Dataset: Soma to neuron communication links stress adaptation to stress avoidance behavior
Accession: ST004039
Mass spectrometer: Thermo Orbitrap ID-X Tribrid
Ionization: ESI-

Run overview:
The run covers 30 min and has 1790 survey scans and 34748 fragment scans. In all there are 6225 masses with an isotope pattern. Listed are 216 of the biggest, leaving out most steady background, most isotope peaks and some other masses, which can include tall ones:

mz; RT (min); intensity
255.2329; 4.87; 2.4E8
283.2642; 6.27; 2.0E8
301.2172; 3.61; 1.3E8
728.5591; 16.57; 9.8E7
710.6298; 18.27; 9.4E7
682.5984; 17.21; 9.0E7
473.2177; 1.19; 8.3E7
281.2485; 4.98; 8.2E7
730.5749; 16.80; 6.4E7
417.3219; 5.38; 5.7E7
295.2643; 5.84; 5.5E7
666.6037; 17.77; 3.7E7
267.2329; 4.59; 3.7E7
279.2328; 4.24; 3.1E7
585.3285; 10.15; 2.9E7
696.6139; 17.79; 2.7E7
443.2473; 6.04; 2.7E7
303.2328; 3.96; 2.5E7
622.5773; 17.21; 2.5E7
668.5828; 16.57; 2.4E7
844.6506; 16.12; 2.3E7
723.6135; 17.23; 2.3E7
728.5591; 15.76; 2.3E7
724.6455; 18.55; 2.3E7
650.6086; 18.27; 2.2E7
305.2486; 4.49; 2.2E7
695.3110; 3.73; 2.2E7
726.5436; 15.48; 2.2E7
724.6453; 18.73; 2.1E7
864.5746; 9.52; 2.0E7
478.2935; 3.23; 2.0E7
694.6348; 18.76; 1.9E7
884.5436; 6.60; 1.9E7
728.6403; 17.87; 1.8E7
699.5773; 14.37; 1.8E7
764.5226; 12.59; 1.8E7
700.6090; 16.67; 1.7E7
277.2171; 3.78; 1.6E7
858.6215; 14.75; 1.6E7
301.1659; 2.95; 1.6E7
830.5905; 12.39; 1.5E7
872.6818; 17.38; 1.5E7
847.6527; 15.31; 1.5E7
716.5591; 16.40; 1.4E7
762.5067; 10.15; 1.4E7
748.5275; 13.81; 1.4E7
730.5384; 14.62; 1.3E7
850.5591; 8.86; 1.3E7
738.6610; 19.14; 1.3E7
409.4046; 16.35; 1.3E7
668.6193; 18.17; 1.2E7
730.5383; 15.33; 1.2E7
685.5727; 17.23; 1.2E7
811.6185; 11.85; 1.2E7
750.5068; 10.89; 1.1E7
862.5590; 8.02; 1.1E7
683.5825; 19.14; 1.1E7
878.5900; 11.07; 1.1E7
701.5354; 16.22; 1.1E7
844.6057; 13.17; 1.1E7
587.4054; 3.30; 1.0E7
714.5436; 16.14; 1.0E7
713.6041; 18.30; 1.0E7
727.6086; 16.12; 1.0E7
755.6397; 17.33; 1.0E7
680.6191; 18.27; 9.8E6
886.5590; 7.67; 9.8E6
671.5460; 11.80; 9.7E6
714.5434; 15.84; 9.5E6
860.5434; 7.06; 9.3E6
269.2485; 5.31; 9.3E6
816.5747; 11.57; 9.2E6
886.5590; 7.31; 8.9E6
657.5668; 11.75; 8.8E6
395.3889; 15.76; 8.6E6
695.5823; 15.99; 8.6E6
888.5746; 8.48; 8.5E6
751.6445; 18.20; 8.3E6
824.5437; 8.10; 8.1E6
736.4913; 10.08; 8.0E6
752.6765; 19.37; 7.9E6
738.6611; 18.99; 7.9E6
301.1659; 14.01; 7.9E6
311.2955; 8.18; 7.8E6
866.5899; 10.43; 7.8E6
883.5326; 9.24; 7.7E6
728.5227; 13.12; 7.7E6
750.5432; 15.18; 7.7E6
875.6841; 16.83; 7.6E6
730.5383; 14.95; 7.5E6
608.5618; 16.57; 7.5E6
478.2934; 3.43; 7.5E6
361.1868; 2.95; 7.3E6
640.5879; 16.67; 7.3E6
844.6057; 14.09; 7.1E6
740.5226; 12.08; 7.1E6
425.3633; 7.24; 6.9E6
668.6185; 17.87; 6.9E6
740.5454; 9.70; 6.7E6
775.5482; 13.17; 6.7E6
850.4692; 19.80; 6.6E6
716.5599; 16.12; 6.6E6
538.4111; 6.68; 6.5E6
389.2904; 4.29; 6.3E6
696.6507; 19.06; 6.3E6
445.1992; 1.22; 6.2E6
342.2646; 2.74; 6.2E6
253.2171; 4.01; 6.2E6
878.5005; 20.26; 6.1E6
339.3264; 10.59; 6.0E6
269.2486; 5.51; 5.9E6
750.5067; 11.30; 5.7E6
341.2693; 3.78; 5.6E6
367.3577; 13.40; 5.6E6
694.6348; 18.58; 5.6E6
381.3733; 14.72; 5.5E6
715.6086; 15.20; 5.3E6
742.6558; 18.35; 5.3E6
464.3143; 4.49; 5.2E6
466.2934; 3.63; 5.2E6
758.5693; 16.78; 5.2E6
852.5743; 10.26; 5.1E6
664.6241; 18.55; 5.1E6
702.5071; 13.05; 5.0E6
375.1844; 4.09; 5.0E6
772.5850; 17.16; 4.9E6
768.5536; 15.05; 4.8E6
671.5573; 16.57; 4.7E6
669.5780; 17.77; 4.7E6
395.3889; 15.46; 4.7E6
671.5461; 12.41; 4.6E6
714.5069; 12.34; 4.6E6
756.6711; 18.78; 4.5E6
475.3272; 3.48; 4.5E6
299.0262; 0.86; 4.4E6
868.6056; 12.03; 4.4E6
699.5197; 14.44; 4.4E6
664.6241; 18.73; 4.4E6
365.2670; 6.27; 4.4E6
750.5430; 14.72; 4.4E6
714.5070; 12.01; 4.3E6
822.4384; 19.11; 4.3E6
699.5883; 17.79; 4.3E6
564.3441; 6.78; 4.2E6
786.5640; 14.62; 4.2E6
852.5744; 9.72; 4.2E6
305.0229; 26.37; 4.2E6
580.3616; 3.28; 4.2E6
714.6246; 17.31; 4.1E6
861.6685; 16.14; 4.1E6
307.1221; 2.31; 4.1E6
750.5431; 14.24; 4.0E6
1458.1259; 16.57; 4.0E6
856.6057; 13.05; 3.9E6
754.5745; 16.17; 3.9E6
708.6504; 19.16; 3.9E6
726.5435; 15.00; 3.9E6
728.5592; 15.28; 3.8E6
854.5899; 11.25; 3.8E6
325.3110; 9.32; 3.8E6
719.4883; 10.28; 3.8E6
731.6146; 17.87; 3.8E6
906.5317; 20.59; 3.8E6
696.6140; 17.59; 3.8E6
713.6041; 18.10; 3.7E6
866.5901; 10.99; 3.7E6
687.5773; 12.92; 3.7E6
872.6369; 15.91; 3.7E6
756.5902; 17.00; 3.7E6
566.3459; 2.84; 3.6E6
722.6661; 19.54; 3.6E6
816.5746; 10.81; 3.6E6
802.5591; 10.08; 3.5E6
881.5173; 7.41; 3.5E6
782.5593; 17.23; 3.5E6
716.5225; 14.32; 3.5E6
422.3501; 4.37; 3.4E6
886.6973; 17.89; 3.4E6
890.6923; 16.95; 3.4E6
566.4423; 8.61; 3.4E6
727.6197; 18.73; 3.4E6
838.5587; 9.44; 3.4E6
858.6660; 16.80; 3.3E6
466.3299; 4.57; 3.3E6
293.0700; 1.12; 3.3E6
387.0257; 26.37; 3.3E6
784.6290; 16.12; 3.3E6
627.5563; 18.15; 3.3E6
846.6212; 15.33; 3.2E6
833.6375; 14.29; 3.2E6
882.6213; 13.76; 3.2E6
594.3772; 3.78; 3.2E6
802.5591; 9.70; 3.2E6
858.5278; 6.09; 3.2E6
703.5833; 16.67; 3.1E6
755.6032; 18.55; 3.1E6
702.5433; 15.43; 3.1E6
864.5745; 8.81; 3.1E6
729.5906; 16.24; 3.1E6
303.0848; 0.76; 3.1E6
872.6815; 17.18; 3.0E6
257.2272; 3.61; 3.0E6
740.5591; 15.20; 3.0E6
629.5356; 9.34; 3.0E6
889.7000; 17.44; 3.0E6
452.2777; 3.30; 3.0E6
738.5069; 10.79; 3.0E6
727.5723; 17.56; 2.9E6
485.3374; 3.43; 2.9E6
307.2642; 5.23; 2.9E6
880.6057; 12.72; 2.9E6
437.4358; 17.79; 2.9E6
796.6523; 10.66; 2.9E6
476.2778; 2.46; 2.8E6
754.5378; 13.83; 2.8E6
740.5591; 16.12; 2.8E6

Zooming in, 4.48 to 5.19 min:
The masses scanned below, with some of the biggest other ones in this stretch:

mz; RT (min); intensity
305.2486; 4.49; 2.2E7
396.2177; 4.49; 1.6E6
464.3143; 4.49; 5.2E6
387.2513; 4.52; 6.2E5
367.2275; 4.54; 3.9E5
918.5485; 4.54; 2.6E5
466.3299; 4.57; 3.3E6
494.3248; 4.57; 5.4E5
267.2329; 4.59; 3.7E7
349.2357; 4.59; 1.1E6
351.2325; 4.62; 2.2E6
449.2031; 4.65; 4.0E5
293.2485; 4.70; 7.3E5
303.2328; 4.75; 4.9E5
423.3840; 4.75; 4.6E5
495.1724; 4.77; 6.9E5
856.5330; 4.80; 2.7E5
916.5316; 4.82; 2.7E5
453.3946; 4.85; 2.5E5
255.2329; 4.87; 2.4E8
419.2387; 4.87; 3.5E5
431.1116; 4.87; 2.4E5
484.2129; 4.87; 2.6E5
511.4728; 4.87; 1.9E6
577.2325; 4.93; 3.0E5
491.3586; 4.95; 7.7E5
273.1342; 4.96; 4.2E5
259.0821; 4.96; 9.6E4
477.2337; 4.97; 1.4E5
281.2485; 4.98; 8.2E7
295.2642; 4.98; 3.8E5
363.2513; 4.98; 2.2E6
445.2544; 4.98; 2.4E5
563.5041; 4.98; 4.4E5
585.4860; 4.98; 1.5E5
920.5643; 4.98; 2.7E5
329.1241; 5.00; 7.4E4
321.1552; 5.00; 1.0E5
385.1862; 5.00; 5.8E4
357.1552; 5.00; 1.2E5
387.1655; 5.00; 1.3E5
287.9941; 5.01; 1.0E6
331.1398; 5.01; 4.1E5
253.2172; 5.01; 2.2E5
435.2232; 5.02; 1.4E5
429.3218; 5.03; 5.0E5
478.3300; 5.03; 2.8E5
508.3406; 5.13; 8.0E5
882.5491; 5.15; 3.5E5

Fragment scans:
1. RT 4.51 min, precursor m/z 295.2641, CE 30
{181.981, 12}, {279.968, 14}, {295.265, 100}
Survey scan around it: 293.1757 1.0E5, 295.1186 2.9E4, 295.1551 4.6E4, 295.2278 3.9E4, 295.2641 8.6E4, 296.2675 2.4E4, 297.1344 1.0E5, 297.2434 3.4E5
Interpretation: Tentative composition C19H35O2-. This ion alone may not settle the call. The spectrum may be mixed.

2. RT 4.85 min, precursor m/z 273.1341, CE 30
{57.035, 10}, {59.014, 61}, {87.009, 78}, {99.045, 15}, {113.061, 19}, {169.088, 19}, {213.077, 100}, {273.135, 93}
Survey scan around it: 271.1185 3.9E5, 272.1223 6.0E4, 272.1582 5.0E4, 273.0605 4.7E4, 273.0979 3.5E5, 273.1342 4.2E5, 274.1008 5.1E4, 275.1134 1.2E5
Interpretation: Ion formula C13H21O6-; adduct and structure open. (p = 1.00).
Peak assignments:
- 273.135: C13H21O6- (precursor)
- 213.077: C10H13O5-
- 113.061: C6H9O2-
- 99.045: C5H7O2-
- 87.009: C3H3O3-
- 59.014: C2H3O2-
- 57.035: C3H5O-

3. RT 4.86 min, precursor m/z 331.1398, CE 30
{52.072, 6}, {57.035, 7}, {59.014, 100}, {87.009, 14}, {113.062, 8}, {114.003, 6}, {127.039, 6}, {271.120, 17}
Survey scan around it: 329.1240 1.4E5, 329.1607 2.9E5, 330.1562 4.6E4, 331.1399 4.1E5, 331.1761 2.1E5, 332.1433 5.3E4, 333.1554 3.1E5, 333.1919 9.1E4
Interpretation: Ion formula C15H23O8-; adduct and structure open. (p = 0.99).
Peak assignments:
- 127.039: C6H7O3-
- 113.062: C6H9O2-
- 87.009: C3H3O3-
- 59.014: C2H3O2-
- 57.035: C3H5O-

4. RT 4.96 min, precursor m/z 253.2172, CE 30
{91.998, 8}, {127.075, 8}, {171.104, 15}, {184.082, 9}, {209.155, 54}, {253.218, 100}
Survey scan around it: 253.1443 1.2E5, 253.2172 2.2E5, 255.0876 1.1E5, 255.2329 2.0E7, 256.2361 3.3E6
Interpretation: Tentative composition C16H29O2-. (p = 0.89).
Peak assignments:
- 253.218: C16H29O2- (precursor)
- 209.155: C13H21O2-

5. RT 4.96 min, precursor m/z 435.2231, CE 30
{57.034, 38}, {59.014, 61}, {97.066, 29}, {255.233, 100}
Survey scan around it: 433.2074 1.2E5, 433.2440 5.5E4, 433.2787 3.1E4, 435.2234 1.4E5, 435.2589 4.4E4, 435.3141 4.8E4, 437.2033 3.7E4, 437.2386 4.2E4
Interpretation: Tentative composition C20H35O10-. This ion alone may not settle the call. (p = 0.82).
Peak assignments:
- 255.233: C16H31O2-
- 97.066: C6H9O-
- 59.014: C2H3O2-
- 57.034: C3H5O-

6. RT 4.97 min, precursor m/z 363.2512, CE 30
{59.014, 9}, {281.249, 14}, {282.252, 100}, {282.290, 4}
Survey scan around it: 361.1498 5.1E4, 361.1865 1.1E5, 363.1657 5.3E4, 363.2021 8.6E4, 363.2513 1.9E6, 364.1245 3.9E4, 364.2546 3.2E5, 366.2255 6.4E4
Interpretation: Ion formula C20H36NaO4-; adduct and structure open. This ion alone may not settle the call.

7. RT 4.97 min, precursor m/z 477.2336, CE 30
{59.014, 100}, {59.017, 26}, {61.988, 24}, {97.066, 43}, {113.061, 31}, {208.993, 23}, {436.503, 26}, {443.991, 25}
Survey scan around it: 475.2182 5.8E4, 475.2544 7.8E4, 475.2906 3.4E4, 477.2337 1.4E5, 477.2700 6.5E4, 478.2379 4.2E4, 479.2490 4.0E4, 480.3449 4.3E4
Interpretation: Tentative composition C22H37O11-. A better scan would help confirm this. (p = 0.84).
Peak assignments:
- 113.061: C6H9O2-
- 97.066: C6H9O-
- 59.014: C2H3O2-

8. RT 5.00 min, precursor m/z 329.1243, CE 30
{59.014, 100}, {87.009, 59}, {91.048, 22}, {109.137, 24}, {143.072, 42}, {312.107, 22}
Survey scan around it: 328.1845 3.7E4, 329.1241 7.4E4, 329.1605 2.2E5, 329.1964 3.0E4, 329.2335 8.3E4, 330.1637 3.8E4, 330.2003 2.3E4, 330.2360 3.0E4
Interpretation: Tentative composition C15H21O8-. A better scan would help confirm this. (p = 0.84) The spectrum may be mixed.
Peak assignments:
- 143.072: C7H11O3-
- 87.009: C3H3O3-
- 59.014: C2H3O2-

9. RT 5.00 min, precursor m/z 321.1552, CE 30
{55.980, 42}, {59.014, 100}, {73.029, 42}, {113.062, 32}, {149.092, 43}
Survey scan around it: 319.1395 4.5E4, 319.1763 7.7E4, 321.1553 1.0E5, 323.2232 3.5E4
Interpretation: Tentative composition C14H25O8-. (p = 0.72).
Peak assignments:
- 73.029: C3H5O2-
- 59.014: C2H3O2-

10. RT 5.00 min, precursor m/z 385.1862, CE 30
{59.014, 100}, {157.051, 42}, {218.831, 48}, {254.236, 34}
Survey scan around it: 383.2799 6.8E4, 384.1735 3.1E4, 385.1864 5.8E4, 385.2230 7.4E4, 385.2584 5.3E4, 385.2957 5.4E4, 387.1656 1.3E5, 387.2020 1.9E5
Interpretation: Tentative composition C19H29O8-. (p = 0.65) The spectrum may be mixed.
Peak assignments:
- 157.051: C7H9O4-
- 59.014: C2H3O2-

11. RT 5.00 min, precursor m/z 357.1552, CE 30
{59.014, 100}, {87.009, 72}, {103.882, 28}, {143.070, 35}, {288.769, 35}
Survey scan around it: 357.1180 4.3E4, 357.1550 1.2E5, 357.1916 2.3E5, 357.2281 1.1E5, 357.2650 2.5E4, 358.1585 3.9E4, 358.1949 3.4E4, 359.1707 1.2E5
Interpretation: Tentative composition C17H25O8-. (p = 0.72) The spectrum may be mixed.
Peak assignments:
- 87.009: C3H3O3-
- 59.014: C2H3O2-

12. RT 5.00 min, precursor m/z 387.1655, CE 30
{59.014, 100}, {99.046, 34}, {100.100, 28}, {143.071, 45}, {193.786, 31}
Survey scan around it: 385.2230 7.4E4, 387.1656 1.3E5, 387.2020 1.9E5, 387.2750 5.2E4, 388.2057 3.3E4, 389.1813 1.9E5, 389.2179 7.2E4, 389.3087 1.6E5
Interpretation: Tentative composition C18H27O9-. (p = 0.86) The spectrum may be mixed.
Peak assignments:
- 143.071: C7H11O3-
- 99.046: C5H7O2-
- 59.014: C2H3O2-

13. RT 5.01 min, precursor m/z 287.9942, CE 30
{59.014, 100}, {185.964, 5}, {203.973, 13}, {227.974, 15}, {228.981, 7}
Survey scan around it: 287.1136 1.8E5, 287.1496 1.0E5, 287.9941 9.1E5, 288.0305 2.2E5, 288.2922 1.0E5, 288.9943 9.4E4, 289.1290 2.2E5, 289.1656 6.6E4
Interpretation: Mass differences fit C2H4O2 to 227.974. Tentative formulas, best first: C8H8N3O5P2-, score 0.63. The first would be C8H9N3O5P2 as [M-H]-. If C8H8N3O5P2-: fragments: 227.974 C6H4N3O3P2-, 203.973 C4H4N3O3P2-, 59.014 C2H3O2-.

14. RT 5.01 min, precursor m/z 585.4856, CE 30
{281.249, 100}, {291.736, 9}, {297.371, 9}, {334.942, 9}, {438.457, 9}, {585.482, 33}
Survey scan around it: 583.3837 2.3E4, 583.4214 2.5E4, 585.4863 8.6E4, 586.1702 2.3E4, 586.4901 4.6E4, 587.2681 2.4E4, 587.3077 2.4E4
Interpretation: Ion formula C36H66NaO4-; adduct and structure open. This ion alone may not settle the call. (p = 0.97).
Peak assignments:
- 585.482: C36H66NaO4- (precursor)
- 281.249: C18H33O2-

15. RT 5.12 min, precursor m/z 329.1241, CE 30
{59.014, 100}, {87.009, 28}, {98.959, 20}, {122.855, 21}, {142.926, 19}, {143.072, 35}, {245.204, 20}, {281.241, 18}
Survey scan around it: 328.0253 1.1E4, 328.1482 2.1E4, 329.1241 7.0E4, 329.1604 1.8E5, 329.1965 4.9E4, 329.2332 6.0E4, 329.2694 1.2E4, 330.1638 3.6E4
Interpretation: Tentative composition C15H21O8-. A better scan would help confirm this. (p = 0.86) The spectrum may be mixed.
Peak assignments:
- 143.072: C7H11O3-
- 87.009: C3H3O3-
- 59.014: C2H3O2-

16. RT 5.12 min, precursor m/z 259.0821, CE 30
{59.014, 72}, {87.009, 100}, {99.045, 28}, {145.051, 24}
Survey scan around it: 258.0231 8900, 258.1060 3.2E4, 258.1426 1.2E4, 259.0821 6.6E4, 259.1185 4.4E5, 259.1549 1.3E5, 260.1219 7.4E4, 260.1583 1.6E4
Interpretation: Ion formula C11H15O7-; adduct and structure open. (p = 0.98).
Peak assignments:
- 145.051: C6H9O4-
- 99.045: C5H7O2-
- 87.009: C3H3O3-
- 59.014: C2H3O2-

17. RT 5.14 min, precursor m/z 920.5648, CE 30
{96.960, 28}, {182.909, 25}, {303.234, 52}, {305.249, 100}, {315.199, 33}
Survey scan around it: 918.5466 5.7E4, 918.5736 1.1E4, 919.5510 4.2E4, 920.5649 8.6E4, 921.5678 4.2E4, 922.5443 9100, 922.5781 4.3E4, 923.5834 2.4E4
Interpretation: A weak lead: PS 42:7, C48H80NO10P, [M+CH3COO]-. (p = 0.62).
Peak assignments:
- 315.199: C23H25N-•
- 305.249: C20H33O2-

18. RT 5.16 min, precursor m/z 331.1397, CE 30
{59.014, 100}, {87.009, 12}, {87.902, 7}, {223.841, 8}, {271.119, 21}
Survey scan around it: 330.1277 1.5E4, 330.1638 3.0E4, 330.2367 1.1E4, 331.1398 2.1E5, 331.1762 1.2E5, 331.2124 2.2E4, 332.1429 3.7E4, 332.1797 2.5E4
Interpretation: Ion formula C15H23O8-; adduct and structure open. (p = 0.99).
Peak assignments:
- 271.119: C13H19O6-
- 87.009: C3H3O3-
- 59.014: C2H3O2-

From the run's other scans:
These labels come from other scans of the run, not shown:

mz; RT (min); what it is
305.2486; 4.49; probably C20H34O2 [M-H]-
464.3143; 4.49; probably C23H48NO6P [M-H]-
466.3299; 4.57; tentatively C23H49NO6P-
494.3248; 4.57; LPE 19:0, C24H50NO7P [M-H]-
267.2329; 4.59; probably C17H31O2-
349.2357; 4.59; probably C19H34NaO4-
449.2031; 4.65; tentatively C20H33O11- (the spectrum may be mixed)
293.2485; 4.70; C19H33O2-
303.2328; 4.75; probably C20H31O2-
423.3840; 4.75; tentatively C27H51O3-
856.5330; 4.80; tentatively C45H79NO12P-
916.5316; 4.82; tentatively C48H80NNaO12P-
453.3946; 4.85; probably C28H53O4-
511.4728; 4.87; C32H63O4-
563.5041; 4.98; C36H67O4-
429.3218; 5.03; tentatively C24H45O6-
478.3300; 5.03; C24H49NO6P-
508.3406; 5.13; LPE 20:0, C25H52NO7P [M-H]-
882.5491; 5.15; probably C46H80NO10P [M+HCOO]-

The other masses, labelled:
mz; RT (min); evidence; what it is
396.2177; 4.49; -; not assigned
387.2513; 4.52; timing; probably [M-H+CH3COONa]- of the molecule that gives 305.2486 (C20H34O2)
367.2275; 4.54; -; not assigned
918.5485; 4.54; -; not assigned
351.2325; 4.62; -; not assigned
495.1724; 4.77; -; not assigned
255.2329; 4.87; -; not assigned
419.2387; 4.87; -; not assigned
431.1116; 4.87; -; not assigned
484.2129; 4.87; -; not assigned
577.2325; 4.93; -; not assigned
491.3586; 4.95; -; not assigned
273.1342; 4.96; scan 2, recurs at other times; C13H21O6- (perhaps background, or a peak's tail)
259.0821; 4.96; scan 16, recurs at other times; C11H15O7- (perhaps background, or a peak's tail)
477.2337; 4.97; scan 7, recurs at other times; tentatively C22H37O11- (perhaps background, or a peak's tail)
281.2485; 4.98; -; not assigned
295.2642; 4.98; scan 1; tentatively C19H35O2- (the spectrum may be mixed)
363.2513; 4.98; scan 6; probably C20H36NaO4-
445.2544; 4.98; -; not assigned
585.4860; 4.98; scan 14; probably C36H66NaO4-
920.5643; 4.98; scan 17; tentatively PS 42:7, C48H80NO10P [M+CH3COO]-
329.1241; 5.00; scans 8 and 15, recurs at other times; tentatively C15H21O8- (the spectrum may be mixed) (perhaps background, or a peak's tail)
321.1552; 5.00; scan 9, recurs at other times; tentatively C14H25O8- (perhaps background, or a peak's tail)
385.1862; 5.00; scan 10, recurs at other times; tentatively C19H29O8- (the spectrum may be mixed) (perhaps background, or a peak's tail)
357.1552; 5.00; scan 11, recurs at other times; tentatively C17H25O8- (the spectrum may be mixed) (perhaps background, or a peak's tail)
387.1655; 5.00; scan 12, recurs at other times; tentatively C18H27O9- (the spectrum may be mixed) (perhaps background, or a peak's tail)
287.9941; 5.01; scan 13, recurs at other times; not assigned (perhaps background, or a peak's tail)
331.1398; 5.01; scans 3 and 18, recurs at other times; C15H23O8- (perhaps background, or a peak's tail)
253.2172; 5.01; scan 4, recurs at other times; tentatively C16H29O2- (perhaps background, or a peak's tail)
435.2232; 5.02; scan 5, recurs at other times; tentatively C20H35O10- (perhaps background, or a peak's tail)

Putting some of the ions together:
- At 4.49 min, 2 masses probably come from one molecule, C20H34O2: 305.2486 [M-H]- and 387.2513 [M-H+CH3COONa]-.